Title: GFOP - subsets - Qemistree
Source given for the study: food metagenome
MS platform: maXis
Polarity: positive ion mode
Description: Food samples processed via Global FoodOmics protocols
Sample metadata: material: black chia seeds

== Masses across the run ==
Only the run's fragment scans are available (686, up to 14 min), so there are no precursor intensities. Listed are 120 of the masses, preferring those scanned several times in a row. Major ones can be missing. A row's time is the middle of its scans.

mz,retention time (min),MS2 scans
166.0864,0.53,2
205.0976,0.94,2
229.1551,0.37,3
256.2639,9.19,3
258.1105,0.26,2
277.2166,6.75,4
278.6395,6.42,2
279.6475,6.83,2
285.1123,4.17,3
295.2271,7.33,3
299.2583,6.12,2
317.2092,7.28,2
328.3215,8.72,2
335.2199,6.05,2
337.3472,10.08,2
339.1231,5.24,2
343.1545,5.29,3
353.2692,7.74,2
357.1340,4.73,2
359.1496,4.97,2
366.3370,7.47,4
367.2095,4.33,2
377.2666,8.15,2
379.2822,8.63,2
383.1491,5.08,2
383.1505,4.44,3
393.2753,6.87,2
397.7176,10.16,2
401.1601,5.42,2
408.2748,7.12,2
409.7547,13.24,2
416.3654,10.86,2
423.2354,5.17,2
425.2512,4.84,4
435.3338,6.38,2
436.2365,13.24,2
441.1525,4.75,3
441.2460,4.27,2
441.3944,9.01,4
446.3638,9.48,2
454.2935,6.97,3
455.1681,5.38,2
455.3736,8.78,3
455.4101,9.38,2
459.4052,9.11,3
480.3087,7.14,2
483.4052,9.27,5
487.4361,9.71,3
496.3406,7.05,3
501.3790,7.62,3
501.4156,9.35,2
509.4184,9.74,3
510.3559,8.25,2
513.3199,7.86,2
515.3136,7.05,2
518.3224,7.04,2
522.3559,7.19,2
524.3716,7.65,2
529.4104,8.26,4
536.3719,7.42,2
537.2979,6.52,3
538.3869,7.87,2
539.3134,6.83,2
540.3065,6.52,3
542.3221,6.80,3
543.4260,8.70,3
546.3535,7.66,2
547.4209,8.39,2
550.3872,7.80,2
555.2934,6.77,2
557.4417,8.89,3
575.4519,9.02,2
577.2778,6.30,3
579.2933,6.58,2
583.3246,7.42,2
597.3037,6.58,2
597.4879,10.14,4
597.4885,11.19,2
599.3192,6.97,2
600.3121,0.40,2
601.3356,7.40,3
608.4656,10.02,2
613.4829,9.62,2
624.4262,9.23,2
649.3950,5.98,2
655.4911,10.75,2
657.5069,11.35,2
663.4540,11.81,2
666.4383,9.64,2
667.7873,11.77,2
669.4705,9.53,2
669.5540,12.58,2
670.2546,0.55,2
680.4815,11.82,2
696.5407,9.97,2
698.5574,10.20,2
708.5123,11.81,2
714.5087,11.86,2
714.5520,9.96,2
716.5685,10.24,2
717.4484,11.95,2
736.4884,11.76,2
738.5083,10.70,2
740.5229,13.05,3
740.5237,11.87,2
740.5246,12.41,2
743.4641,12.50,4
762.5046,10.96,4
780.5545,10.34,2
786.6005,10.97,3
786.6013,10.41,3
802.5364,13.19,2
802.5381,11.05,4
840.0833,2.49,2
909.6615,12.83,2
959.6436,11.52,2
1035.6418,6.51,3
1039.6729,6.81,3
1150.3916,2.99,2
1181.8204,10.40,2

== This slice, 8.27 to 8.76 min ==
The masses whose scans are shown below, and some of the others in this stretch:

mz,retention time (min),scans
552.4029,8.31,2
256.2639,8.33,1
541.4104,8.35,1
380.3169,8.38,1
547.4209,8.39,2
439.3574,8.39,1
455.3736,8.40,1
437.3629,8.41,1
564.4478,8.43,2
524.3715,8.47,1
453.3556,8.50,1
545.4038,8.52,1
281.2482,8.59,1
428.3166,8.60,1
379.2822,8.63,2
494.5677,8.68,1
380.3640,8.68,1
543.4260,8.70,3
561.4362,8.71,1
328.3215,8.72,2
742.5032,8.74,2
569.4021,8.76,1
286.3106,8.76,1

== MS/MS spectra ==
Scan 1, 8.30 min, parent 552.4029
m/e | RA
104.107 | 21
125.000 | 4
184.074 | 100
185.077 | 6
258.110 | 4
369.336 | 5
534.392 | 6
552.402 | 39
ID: lysophosphatidylcholine; LPC 20:0; C28H58NO7P; [M+H]+. Branching and the place of the chain on the backbone are not determined.
Assigned peaks:
104.107 C5H14NO+
184.074 C5H15NO4P+
369.336 C23H45O3+
534.392 C28H57NO6P+ (loss of H2O)
552.402 C28H59NO7P+ precursor

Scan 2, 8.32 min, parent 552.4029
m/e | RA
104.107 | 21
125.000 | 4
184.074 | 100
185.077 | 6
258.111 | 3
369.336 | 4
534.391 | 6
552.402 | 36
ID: LPC 20:0, C28H58NO7P, [M+H]+; lysophosphatidylcholine by its class-specific fragments. The spectrum gives chain length, not branching or attachment site.
Assigned peaks:
104.107 C5H14NO+
125.000 C2H6O4P+
184.074 C5H15NO4P+
369.336 C23H45O3+
534.391 C28H57NO6P+ (loss of H2O)
552.402 C28H59NO7P+ precursor

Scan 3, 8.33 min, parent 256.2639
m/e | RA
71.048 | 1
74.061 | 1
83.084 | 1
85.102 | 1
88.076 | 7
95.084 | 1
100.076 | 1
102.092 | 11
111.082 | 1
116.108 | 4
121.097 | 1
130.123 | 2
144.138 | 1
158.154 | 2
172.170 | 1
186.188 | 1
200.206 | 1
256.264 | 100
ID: [M+H]+ of C16H33NO; probably Palmitamide, CCCCCCCCCCCCCCCC(N)=O or a near isomer. Estimated probability 0.75. Class: Fatty Acyls.
Assigned peaks:
85.102 C6H13+
88.076 C4H10NO+
100.076 C5H10NO+
102.092 C5H12NO+
116.108 C6H14NO+
130.123 C7H16NO+
144.138 C8H18NO+
158.154 C9H20NO+ (loss of C7H14)
172.170 C10H22NO+ (loss of C6H12)
256.264 C16H34NO+ precursor

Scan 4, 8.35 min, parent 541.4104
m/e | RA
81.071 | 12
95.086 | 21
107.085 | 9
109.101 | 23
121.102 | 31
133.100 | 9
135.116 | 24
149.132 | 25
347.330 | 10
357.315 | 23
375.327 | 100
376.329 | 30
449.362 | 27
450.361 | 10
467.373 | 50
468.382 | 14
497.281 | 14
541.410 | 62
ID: Small ions: 149.132 C11H17+, 121.102 C9H13+, 109.101 C8H13+, 95.086 C7H11+. Formula: undetermined. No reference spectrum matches.

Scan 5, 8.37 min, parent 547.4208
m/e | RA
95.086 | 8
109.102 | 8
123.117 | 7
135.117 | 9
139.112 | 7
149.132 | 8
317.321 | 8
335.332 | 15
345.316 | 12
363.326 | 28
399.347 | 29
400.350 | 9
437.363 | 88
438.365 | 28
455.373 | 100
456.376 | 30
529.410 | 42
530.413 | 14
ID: Ion C30H59O8+, likely [M+H]+ of C30H58O8; structure open. Estimated probability 0.99. Class: Glycerolipids.
Structure candidates for C30H58O8 [M+H]+, most likely first:
bis(2,3-dihydroxypropyl) tetracosanedioate, O=C(CCCCCCCCCCCCCCCCCCCCCCC(=O)OCC(O)CO)OCC(O)CO (0.45)
not listed (0.55)
Assigned peaks:
95.086 C7H11+
109.102 C8H13+
123.117 C9H15+
135.117 C10H15+
139.112 C9H15O+
149.132 C11H17+
335.332 C23H43O+
399.347 C24H47O4+
437.363 C27H49O4+
455.373 C27H51O5+ (loss of C3H8O3)
529.410 C30H57O7+ (loss of H2O)

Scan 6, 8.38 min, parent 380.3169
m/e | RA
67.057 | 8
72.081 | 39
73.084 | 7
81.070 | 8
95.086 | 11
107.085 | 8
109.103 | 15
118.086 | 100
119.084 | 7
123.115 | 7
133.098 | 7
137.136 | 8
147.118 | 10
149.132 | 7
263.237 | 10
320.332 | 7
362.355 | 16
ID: Ion C23H42NO3+, likely [M+H]+ of C23H41NO3; structure open. Estimated probability 0.92. Class: Carboxylic acids and derivatives.
Assigned peaks:
72.081 C4H10N+
81.070 C6H9+
95.086 C7H11+
107.085 C8H11+
118.086 C5H12NO2+
147.118 C11H15+
149.132 C11H17+
263.237 C18H31O+

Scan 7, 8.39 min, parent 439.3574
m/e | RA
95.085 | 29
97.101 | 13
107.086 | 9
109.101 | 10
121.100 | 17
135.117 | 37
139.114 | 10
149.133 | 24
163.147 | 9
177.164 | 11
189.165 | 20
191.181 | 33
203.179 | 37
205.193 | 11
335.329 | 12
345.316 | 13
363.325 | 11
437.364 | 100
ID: Ion formula C30H47O2+; adduct and structure open. Estimated probability 1.00. Class: Prenol lipids.
Assigned peaks:
95.085 C7H11+
97.101 C7H13+
107.086 C8H11+
109.101 C8H13+
135.117 C10H15+
149.133 C11H17+
177.164 C13H21+
189.165 C14H21+
203.179 C15H23+
345.316 C24H41O+ (loss of C6H6O)
363.325 C24H43O2+ (loss of C6H4)

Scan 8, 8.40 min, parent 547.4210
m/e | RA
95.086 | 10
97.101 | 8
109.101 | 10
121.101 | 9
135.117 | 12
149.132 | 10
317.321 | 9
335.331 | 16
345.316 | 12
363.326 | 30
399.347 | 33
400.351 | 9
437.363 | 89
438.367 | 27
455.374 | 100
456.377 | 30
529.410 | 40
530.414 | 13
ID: Ion C30H59O8+, likely [M+H]+ of C30H58O8; structure open. Estimated probability 0.99. Class: Glycerolipids.
Structure candidates for C30H58O8 [M+H]+, most likely first:
bis(2,3-dihydroxypropyl) tetracosanedioate, O=C(CCCCCCCCCCCCCCCCCCCCCCC(=O)OCC(O)CO)OCC(O)CO (0.45)
not listed (0.55)
Assigned peaks:
95.086 C7H11+
97.101 C7H13+
109.101 C8H13+
121.101 C9H13+
135.117 C10H15+
149.132 C11H17+
335.331 C23H43O+
399.347 C24H47O4+
437.363 C27H49O4+
455.374 C27H51O5+ (loss of C3H8O3)
529.410 C30H57O7+ (loss of H2O)

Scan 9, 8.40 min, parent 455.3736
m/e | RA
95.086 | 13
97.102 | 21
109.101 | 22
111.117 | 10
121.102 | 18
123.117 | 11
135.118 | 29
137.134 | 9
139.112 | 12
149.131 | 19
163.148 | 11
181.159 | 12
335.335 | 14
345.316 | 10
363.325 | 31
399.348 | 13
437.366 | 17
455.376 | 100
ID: Best ion formula, uncertain: C27H51O5+. Estimated probability 0.78.
Assigned peaks:
95.086 C7H11+
97.102 C7H13+
109.101 C8H13+
111.117 C8H15+
121.102 C9H13+
123.117 C9H15+
135.118 C10H15+
139.112 C9H15O+
163.148 C12H19+
181.159 C12H21O+
345.316 C24H41O+
363.325 C24H43O2+ (loss of C3H8O3)
399.348 C24H47O4+ (loss of C3H4O)
455.376 C27H51O5+ precursor

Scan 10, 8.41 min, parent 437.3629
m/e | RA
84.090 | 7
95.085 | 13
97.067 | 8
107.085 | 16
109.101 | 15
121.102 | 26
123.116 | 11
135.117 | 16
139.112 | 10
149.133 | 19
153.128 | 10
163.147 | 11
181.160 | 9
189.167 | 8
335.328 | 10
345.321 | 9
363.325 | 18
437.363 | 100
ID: Best ion formula, uncertain: C27H49O4+. This ion alone may not settle the call. Estimated probability 0.76.
Assigned peaks:
109.101 C8H13+
121.102 C9H13+
123.116 C9H15+
135.117 C10H15+
139.112 C9H15O+
149.133 C11H17+
153.128 C10H17O+
363.325 C24H43O2+ (loss of C3H6O2)
437.363 C27H49O4+ precursor

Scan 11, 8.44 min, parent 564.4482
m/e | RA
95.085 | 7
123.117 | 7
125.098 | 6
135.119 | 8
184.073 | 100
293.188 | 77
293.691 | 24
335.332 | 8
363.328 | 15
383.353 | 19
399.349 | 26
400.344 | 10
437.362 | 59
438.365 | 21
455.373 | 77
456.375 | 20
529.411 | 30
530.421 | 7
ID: Comes out with scan 5, and together they fit one molecule, C30H58O8, as [M+H]+ there and [M+NH4]+ here. Going by this scan only: Neutral losses: H2O + NH3 to 529.411. Small ions: 123.117 C9H15+, 95.085 C7H11+. Formula: undetermined. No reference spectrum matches.

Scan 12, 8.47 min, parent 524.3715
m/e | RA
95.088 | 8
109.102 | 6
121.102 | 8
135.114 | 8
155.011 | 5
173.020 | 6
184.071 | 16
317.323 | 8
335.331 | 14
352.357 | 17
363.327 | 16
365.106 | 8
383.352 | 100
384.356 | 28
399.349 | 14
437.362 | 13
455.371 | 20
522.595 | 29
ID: Ion formula C26H55NO7P+; adduct and structure open. Estimated probability 0.98. Class: Glycerophospholipids.
Assigned peaks:
109.102 C8H13+
121.102 C9H13+
155.011 C3H8O5P+
335.331 C23H43O+
352.357 C23H46NO+
363.327 C24H43O2+
383.352 C24H47O3+
399.349 C24H47O4+

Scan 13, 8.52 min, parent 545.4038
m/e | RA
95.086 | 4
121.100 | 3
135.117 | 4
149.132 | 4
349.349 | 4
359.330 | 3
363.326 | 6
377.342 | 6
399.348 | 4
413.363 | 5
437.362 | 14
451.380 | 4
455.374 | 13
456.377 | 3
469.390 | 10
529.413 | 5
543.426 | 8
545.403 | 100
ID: Best ion formula, uncertain: C28H58NaO8+. This ion alone may not settle the call. Estimated probability 0.68.
Assigned peaks:
95.086 C7H11+
121.100 C9H13+
135.117 C10H15+
377.342 C25H45O2+
399.348 C24H47O4+
413.363 C25H49O4+
437.362 C27H49O4+
451.380 C28H51O4+
455.374 C27H51O5+
469.390 C28H53O5+
545.403 C28H58NaO8+ precursor

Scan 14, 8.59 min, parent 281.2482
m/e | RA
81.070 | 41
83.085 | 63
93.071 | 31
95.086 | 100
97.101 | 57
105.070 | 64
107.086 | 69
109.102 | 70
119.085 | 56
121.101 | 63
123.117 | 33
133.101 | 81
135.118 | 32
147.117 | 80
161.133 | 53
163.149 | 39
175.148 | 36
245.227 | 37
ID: Ion formula C18H33O2+; adduct and structure open. Estimated probability 1.00. Class: Fatty Acyls.
Assigned peaks:
81.070 C6H9+
83.085 C6H11+
93.071 C7H9+
95.086 C7H11+
97.101 C7H13+
105.070 C8H9+
107.086 C8H11+
109.102 C8H13+
121.101 C9H13+
123.117 C9H15+
133.101 C10H13+
147.117 C11H15+
163.149 C12H19+
245.227 C18H29+ (loss of 2 H2O)

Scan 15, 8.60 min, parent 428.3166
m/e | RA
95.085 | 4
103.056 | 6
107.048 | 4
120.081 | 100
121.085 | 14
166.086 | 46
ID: [M+H]+ of FA 18:2 amide of phenylalanine, C27H41NO3; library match, given at the level the spectrum supports. The chain is known only by its carbons and double bonds. Compound class: N-acyl amide.
Assigned peaks:
95.085 C7H11+
107.048 C7H7O+
120.081 C8H10N+
166.086 C9H12NO2+

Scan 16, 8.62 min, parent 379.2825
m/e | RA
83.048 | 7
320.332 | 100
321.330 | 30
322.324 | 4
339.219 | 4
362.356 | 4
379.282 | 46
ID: Best ion formula, uncertain: C21H40NaO4+. A better scan would help confirm this. Much of the strong signal is not assigned to this ion.

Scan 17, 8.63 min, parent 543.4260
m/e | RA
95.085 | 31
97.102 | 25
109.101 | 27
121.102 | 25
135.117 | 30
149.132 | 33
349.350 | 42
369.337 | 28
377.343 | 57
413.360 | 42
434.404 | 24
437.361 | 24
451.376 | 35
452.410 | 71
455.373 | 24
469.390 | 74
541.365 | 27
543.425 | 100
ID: Best ion formula, uncertain: C31H59O7+. This ion alone may not settle the call.

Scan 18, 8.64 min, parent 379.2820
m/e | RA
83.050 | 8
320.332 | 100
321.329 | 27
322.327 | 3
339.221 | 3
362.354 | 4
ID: Best ion formula, uncertain: C21H40NaO4+. A better scan would help confirm this. Much of the strong signal is not assigned to this ion.

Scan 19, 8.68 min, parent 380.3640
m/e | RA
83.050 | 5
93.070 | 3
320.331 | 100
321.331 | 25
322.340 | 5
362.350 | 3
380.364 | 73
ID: Candidate ion formulas, none certain: C23H46N3O+ 0.86. Top candidate: [M+H]+ of C23H45N3O. Assuming C23H46N3O+: assigned product ions: 320.331 C22H42N+, 83.050 C5H7O+. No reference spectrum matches.

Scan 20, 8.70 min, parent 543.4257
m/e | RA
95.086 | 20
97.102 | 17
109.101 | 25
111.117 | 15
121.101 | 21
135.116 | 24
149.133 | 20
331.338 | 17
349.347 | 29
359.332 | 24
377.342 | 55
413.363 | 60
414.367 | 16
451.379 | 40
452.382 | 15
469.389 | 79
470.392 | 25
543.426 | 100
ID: Best ion formula, uncertain: C31H59O7+. This ion alone may not settle the call. Estimated probability 0.89.
Assigned peaks:
95.086 C7H11+
97.102 C7H13+
109.101 C8H13+
111.117 C8H15+
121.101 C9H13+
135.116 C10H15+
149.133 C11H17+
349.347 C24H45O+
377.342 C25H45O2+
413.363 C25H49O4+
451.379 C28H51O4+ (loss of C3H8O3)
469.389 C28H53O5+ (loss of C3H6O2)
543.426 C31H59O7+ precursor

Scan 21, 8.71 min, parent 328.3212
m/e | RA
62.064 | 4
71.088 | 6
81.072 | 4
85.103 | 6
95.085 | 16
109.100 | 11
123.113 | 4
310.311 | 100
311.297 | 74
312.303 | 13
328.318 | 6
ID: Tentatively NAE 18:0, CCCCCCCCCCCCCCCCCC(=O)NCCO or a related isomer (C20H41NO2, [M+H]+). Estimated probability 0.55. Class: Organonitrogen compounds. A better scan would help confirm this.
Assigned peaks:
95.085 C7H11+
310.311 C20H40NO+ (loss of H2O)
328.318 C20H42NO2+ precursor

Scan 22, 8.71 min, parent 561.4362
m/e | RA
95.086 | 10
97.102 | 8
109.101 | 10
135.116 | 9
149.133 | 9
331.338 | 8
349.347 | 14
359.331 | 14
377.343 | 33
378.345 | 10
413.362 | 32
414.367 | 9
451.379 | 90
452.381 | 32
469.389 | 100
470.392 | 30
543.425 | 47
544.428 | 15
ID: Ion C31H61O8+, likely [M+H]+ of C31H60O8; structure open. Estimated probability 0.93.
Structure candidates for C31H60O8 [M+H]+, most likely first:
O=C(CCCCCCCCCCCCCCCCCCCCCCCC(=O)OCC(O)CO)OCC(O)CO (in silico) (0.16)
O=C(CCCCCCCCCCCCCCCCCCCCCCCC(=O)OC(CO)CO)OC(CO)CO (in silico) (0.05)
not listed (0.79)
Assigned peaks:
95.086 C7H11+
97.102 C7H13+
109.101 C8H13+
135.116 C10H15+
149.133 C11H17+
349.347 C24H45O+
413.362 C25H49O4+
451.379 C28H51O4+
469.389 C28H53O5+ (loss of C3H8O3)
543.425 C31H59O7+ (loss of H2O)

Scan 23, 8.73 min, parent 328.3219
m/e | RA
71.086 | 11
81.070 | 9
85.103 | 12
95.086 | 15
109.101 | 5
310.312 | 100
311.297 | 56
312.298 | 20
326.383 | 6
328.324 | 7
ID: Ion formula C20H42NO2+; adduct and structure open.

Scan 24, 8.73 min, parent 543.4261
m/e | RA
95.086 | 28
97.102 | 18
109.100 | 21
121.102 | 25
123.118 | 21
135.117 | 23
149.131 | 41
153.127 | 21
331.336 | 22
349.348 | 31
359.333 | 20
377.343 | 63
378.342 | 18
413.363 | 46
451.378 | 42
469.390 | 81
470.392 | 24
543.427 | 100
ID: Elutes with scan 22, and the two masses fit one molecule, C31H60O8, as [M+H]+ there and [M+H-H2O]+ here. The ion is then C31H59O7+.
Assigned peaks:
95.086 C7H11+
97.102 C7H13+
121.102 C9H13+
123.118 C9H15+
135.117 C10H15+
153.127 C10H17O+
331.336 C24H43+
349.348 C24H45O+
377.343 C25H45O2+
413.363 C25H49O4+
451.378 C28H51O4+ (loss of C3H8O3)
469.390 C28H53O5+ (loss of C3H6O2)
543.427 C31H59O7+ precursor

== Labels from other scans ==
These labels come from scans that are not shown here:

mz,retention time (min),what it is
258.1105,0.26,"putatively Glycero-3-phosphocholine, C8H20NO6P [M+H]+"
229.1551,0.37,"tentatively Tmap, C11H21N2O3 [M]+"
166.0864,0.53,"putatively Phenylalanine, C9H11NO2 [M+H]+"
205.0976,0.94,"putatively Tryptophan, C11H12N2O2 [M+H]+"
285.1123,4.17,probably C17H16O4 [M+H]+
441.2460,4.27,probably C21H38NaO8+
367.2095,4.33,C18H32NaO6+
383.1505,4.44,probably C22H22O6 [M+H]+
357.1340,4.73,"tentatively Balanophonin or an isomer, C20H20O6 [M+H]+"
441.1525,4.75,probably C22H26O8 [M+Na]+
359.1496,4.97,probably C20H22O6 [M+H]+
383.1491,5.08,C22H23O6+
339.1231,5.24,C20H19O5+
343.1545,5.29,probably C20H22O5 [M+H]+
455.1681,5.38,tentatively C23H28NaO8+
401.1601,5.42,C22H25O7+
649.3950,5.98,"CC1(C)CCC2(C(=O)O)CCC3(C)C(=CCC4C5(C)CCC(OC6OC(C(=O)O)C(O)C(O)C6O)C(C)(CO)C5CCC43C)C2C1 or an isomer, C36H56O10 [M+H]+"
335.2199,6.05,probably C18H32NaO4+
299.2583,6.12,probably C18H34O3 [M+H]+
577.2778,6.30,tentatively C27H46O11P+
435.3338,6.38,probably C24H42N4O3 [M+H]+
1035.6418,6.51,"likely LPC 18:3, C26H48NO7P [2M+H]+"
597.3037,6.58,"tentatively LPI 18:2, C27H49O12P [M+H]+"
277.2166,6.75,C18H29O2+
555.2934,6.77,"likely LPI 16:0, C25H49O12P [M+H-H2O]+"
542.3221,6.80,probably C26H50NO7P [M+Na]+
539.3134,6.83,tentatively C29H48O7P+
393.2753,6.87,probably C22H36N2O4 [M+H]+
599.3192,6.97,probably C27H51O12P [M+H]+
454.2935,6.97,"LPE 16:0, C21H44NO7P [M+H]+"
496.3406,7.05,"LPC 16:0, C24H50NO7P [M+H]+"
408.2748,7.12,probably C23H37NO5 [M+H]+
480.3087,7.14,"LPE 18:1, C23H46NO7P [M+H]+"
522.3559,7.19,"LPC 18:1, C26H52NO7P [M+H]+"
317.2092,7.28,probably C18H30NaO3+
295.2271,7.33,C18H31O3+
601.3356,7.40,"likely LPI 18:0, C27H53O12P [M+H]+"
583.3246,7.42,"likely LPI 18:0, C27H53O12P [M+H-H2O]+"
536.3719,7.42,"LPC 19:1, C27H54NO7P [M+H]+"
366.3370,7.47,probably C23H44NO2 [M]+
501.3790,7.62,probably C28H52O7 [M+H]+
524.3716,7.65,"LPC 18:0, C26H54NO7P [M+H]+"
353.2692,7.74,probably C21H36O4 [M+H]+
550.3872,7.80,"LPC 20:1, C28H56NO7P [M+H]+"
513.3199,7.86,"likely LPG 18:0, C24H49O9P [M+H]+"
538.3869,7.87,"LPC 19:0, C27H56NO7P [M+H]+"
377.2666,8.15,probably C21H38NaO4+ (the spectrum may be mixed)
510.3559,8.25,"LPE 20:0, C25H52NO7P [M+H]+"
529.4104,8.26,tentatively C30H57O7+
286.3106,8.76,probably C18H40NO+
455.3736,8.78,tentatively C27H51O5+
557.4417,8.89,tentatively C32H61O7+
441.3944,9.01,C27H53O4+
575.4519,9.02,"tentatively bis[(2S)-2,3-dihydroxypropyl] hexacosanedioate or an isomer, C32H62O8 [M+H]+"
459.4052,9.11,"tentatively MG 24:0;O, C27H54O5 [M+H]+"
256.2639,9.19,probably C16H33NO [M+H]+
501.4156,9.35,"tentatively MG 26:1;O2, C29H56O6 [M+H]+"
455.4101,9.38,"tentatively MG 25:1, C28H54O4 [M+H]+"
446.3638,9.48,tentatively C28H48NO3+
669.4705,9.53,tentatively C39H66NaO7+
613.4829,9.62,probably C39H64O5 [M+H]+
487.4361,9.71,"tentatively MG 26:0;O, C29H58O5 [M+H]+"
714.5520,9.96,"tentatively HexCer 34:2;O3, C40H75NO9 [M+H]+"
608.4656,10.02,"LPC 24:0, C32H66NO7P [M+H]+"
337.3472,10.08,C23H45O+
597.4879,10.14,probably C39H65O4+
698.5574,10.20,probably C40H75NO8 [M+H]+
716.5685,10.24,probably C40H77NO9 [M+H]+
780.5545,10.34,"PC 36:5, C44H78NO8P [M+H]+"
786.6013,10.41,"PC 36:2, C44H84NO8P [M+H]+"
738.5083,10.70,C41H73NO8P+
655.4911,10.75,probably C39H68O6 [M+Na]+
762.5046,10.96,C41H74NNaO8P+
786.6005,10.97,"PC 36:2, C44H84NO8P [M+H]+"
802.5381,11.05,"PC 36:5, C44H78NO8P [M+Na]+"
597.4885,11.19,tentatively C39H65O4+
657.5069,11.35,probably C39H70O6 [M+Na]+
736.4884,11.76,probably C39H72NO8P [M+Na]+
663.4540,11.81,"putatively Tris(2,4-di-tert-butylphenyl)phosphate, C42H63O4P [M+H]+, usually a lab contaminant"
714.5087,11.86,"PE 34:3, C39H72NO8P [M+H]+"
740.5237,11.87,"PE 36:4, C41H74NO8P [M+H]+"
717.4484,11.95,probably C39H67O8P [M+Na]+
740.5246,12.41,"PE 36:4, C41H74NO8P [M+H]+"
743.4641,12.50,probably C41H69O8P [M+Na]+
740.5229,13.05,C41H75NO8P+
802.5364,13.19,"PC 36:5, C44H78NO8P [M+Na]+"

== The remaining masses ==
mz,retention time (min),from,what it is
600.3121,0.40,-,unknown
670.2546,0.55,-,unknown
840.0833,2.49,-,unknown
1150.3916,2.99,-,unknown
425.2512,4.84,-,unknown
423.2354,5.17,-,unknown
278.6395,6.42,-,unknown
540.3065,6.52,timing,probably [M+Na]+ of the molecule that gives 1035.6418 (likely LPC 18:3)
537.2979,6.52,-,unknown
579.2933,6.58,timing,probably [M+H-H2O]+ of the molecule that gives 597.3037 (tentatively LPI 18:2)
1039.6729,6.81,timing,probably [2M+H]+ of the molecule that gives 542.3221 (C26H50NO7P)
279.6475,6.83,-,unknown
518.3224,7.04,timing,probably [M+Na]+ of the molecule that gives 496.3406 (LPC 16:0)
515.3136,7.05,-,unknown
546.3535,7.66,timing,probably [M+Na]+ of the molecule that gives 524.3716 (LPC 18:0)
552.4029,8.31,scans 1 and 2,"LPC 20:0, C28H58NO7P [M+H]+"
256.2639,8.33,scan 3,"likely Palmitamide or an isomer, C16H33NO [M+H]+, usually a lab contaminant"
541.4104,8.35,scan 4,unknown
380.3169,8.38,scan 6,probably C23H41NO3 [M+H]+
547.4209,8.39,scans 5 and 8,probably C30H58O8 [M+H]+
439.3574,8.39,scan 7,C30H47O2+
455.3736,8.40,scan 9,tentatively C27H51O5+
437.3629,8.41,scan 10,tentatively C27H49O4+
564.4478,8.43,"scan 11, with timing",probably [M+NH4]+ of the molecule that gives 547.4209 (C30H58O8)
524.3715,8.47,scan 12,C26H55NO7P+
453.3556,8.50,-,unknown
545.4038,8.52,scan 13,tentatively C28H58NaO8+
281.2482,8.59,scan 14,C18H33O2+
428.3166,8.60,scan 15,"putatively FA 18:2 amide of phenylalanine, C27H41NO3 [M+H]+"
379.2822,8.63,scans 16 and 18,tentatively C21H40NaO4+ (the spectrum may be mixed)
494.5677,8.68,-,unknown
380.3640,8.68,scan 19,unknown
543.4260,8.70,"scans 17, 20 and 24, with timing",probably [M+H-H2O]+ of the molecule that gives 561.4362 (C31H60O8)
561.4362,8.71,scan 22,probably C31H60O8 [M+H]+
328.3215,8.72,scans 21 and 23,"tentatively NAE 18:0 or an isomer, C20H41NO2 [M+H]+"
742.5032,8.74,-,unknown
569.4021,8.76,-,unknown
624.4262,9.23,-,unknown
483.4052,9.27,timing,probably [M+H-H2O]+ of the molecule that gives 501.4156 (tentatively MG 26:1;O2)
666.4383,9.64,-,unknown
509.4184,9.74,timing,probably [M+Na]+ of the molecule that gives 487.4361 (tentatively MG 26:0;O)
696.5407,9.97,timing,probably [M+H-H2O]+ of the molecule that gives 714.5520 (tentatively HexCer 34:2;O3)
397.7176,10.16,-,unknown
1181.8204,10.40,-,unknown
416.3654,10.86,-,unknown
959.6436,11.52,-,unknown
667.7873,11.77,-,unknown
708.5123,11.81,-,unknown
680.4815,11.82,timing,"probably [M+NH4]+ of the molecule that gives 663.4540 (putatively Tris(2,4-di-tert-butylphenyl)phosphate), usually a lab contaminant"
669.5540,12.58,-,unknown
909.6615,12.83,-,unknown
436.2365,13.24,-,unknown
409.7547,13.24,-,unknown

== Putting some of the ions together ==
- At 6.51 min, 2 masses probably come from one molecule, likely LPC 18:3 (C26H48NO7P): 1035.6418 [2M+H]+ and 540.3065 [M+Na]+.
- At 6.58 min, 2 masses probably come from one molecule, tentatively LPI 18:2 (C27H49O12P): 597.3037 [M+H]+ and 579.2933 [M+H-H2O]+.
- At 6.80 min, 2 masses probably come from one molecule, C26H50NO7P: 542.3221 [M+Na]+ and 1039.6729 [2M+H]+.
- At 7.05 min, 2 masses probably come from one molecule, LPC 16:0 (C24H50NO7P): 496.3406 [M+H]+ and 518.3224 [M+Na]+.
- At 7.65 min, 2 masses probably come from one molecule, LPC 18:0 (C26H54NO7P): 524.3716 [M+H]+ and 546.3535 [M+Na]+.
- At 8.39 min, 2 masses probably come from one molecule, C30H58O8: 547.4209 [M+H]+ and 564.4478 [M+NH4]+.
- At 8.71 min, 2 masses probably come from one molecule, C31H60O8: 561.4362 [M+H]+ and 543.4260 [M+H-H2O]+.
- At 9.35 min, 2 masses probably come from one molecule, tentatively MG 26:1;O2 (C29H56O6): 501.4156 [M+H]+ and 483.4052 [M+H-H2O]+.
- At 9.71 min, 2 masses probably come from one molecule, tentatively MG 26:0;O (C29H58O5): 487.4361 [M+H]+ and 509.4184 [M+Na]+.
- At 9.96 min, 2 masses probably come from one molecule, tentatively HexCer 34:2;O3 (C40H75NO9): 714.5520 [M+H]+ and 696.5407 [M+H-H2O]+.
- At 11.81 min, 2 masses probably come from one molecule, putatively Tris(2,4-di-tert-butylphenyl)phosphate (C42H63O4P), usually a lab contaminant: 663.4540 [M+H]+ and 680.4815 [M+NH4]+.